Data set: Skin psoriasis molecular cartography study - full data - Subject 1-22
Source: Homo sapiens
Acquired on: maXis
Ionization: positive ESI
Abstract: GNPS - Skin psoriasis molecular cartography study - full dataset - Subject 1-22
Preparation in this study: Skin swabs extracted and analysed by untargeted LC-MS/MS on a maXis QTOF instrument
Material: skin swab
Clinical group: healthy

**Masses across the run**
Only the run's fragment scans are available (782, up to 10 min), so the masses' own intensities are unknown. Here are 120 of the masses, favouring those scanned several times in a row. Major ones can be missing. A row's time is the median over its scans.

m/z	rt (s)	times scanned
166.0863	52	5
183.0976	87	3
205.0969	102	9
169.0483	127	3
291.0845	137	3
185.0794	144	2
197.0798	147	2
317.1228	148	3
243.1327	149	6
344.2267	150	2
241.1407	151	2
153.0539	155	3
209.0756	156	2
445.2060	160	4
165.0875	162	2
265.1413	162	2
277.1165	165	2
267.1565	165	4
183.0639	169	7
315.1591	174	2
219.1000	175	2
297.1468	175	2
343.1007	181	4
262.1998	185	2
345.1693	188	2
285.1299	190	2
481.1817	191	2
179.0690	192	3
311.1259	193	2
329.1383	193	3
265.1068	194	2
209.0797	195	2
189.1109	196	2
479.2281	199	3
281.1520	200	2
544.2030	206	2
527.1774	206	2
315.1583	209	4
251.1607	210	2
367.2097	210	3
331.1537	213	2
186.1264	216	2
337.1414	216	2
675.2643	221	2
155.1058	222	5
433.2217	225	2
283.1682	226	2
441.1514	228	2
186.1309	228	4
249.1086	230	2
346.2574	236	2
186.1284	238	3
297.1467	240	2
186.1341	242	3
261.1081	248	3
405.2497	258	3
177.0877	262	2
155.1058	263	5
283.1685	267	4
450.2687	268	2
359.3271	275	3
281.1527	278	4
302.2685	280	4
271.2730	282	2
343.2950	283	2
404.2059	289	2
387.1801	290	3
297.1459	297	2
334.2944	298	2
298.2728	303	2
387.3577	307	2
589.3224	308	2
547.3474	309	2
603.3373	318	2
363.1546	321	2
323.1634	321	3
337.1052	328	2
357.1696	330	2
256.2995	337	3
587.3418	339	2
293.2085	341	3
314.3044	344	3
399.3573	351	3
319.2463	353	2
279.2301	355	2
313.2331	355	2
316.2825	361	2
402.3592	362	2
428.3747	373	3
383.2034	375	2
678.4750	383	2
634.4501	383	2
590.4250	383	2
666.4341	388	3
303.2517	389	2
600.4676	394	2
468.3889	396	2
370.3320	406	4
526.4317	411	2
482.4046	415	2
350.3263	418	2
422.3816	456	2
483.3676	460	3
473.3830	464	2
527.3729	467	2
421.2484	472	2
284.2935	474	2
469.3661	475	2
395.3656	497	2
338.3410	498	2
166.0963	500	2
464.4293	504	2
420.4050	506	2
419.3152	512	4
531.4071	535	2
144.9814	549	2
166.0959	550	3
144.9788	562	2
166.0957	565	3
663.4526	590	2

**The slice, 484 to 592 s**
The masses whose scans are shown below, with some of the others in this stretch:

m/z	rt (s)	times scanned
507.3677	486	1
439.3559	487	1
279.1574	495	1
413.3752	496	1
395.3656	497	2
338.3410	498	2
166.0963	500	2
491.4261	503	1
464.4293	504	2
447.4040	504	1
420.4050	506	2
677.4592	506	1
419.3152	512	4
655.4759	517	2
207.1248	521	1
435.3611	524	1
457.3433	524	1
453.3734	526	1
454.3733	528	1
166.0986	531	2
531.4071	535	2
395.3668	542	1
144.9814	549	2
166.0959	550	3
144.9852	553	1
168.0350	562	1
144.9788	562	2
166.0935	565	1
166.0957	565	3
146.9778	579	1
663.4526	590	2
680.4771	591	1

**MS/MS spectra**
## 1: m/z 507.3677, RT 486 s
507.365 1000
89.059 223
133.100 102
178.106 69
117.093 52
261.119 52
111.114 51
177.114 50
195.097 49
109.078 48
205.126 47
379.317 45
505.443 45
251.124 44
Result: Low-mass fragments fit 89.059 C4H9O2+. Often a marker: 89.059 (polyethylene glycol unit); isomers are possible. No formula scored well. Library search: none.

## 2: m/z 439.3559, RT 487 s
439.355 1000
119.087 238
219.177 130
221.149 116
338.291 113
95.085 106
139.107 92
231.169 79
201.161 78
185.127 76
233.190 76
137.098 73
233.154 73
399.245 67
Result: The ion is C30H47O2+. A better scan would help confirm this.

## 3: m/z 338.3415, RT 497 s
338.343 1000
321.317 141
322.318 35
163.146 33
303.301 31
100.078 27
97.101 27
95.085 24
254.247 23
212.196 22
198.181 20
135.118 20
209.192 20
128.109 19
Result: Probably FA 22:1 amide, C22H43NO, as [M+H]+.

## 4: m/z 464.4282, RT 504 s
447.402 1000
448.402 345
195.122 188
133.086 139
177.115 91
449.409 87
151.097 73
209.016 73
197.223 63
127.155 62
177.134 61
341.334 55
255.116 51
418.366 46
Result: Tentative composition C26H58NO5+. A better scan would help confirm this.
Peaks: 151.097: C6H15O4+; 195.122: C8H19O5+; 447.402: C26H55O5+ (loss of NH3); 448.402: C25H54NO5+ (loss of CH4)

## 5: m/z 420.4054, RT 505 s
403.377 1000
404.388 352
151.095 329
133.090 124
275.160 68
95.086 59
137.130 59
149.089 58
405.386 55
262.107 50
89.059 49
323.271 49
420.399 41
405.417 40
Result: C24H54NO4+; most likely C24H50O4 as [M+NH4]+. No structure assigned.
Structure candidates for C24H50O4 [M+NH4]+, most likely first: 2-[2-(2-octadecoxyethoxy)ethoxy]ethanol, CCCCCCCCCCCCCCCCCCOCCOCCOCCO (0.44); none of these (0.56)
Peaks: 95.086: C7H11+; 151.095: C6H15O4+; 403.377: C24H51O4+ (loss of NH3)

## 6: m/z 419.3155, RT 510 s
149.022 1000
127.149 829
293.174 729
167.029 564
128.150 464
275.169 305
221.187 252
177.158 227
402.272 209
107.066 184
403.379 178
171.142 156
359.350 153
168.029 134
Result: The ion is C26H43O4+. A better scan would help confirm this. Much of the strong signal is not assigned to this ion.

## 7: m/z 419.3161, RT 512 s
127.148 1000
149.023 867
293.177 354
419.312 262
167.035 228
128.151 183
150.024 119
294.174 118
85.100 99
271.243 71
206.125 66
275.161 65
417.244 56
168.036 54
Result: C26H43O4+; most likely C26H42O4 as [M+H]+. No structure assigned. A better scan would help confirm this.
Peaks: 85.100: C6H13+; 127.148: C9H19+; 149.023: C8H5O3+; 271.243: C20H31+; 419.312: C26H43O4+ precursor

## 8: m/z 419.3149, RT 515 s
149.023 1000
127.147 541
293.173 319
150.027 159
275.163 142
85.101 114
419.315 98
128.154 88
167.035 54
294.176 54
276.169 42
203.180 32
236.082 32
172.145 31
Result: [M+H]+ of C26H42O4; probably Diisononyl phthalate, CC(C)CCCCCCOC(=O)c1ccccc1C(=O)OCCCCCCC(C)C or a near isomer. Class: Benzene and substituted derivatives.
Peaks: 85.101: C6H13+; 127.147: C9H19+; 149.023: C8H5O3+; 167.035: C8H7O4+; 275.163: C17H23O3+; 293.173: C17H25O4+; 419.315: C26H43O4+ precursor

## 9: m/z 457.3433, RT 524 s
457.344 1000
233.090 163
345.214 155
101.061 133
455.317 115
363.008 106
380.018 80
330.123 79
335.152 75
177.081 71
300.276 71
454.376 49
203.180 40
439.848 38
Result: [M+Na]+ of C24H51O4P, probably Tris(2-ethylhexyl)phosphate, CCCCC(CC)COP(=O)(OCC(CC)CCCC)OCC(CC)CCCC.

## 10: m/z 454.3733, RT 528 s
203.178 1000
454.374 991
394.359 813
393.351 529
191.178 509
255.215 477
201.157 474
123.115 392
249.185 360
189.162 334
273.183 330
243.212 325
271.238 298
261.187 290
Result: No formula scored well. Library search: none.

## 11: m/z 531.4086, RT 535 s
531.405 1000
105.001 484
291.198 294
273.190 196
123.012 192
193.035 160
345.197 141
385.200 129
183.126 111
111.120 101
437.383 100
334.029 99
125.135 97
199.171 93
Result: C30H59O5S+; most likely C30H58O5S as [M+H]+. No structure assigned.

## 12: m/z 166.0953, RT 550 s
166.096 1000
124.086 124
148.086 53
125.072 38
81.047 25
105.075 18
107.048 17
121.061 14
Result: C6H13N3NaO+; most likely C6H13N3O as [M+Na]+. No structure assigned. A better scan would help confirm this.
Peaks: 124.086: C6H10N3+; 125.072: C6H9N2O+; 166.096: C6H13N3NaO+ precursor

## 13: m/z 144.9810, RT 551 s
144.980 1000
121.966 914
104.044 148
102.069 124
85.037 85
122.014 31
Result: Tentative composition C2H7ClO3P+. A better scan would help confirm this. Much of the strong signal is not assigned to this ion.

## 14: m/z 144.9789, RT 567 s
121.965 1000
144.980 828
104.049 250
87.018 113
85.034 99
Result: Reads as inorganic or metal-containing ion.

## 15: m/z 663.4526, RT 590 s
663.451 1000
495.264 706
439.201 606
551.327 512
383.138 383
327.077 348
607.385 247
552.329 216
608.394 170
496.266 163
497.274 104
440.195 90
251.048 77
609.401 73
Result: [M+H]+ of C42H63O4P, probably Tris(2,4-di-tert-butylphenyl)phosphate, CC(C)(C)c1ccc(OP(=O)(Oc2ccc(C(C)(C)C)cc2C(C)(C)C)Oc2ccc(C(C)(C)C)cc2C(C)(C)C)c(C(C)(C)C)c1. Class: Organic phosphoric acids and derivatives.
Structure candidates for C42H63O4P [M+H]+, most likely first: Tris(2,4-di-tert-butylphenyl)phosphate, CC(C)(C)c1ccc(OP(=O)(Oc2ccc(C(C)(C)C)cc2C(C)(C)C)Oc2ccc(C(C)(C)C)cc2C(C)(C)C)c(C(C)(C)C)c1 (0.80); none of these (0.20)
Peaks: 327.077: C18H16O4P+; 383.138: C22H24O4P+; 439.201: C26H32O4P+; 495.264: C30H40O4P+; 551.327: C34H48O4P+; 608.394: C38H57O4P+•; 663.451: C42H64O4P+ precursor

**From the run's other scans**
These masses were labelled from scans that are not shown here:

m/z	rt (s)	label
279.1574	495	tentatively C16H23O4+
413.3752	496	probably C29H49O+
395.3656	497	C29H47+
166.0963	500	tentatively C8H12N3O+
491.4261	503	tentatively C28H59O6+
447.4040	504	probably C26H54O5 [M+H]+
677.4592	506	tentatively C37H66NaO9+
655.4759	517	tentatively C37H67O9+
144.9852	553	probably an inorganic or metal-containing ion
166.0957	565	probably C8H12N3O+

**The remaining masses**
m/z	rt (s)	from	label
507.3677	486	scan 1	no label
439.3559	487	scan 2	probably C30H47O2+
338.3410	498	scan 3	likely FA 22:1 amide, C22H43NO [M+H]+, usually a lab contaminant
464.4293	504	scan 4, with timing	probably [M+NH4]+ of the molecule that gives 447.4040 (C26H54O5)
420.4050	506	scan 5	probably C24H50O4 [M+NH4]+
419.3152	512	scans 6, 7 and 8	likely Diisononyl phthalate or an isomer, C26H42O4 [M+H]+, usually a lab contaminant
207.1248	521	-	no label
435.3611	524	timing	probably [M+H]+ of the molecule that gives 457.3433 (likely Tris(2-ethylhexyl)phosphate), usually a lab contaminant
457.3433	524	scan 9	likely Tris(2-ethylhexyl)phosphate, C24H51O4P [M+Na]+, usually a lab contaminant
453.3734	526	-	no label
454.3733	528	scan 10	no label
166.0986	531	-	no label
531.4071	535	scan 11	probably C30H58O5S [M+H]+
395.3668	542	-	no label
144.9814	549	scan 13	tentatively C2H7ClO3P+ (the spectrum may be mixed)
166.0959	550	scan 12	probably C6H13N3O [M+Na]+
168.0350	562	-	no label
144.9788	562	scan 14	probably an inorganic or metal-containing ion
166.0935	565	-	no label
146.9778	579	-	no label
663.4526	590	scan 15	likely Tris(2,4-di-tert-butylphenyl)phosphate, C42H63O4P [M+H]+, usually a lab contaminant
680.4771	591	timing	probably [M+NH4]+ of the molecule that gives 663.4526 (likely Tris(2,4-di-tert-butylphenyl)phosphate), usually a lab contaminant

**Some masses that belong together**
- At 504 s, 2 masses probably come from one molecule, C26H54O5: 447.4040 [M+H]+ and 464.4293 [M+NH4]+.
- At 524 s, 2 masses probably come from one molecule, likely Tris(2-ethylhexyl)phosphate (C24H51O4P), usually a lab contaminant: 457.3433 [M+Na]+ and 435.3611 [M+H]+.
- At 590 s, 2 masses probably come from one molecule, likely Tris(2,4-di-tert-butylphenyl)phosphate (C42H63O4P), usually a lab contaminant: 663.4526 [M+H]+ and 680.4771 [M+NH4]+.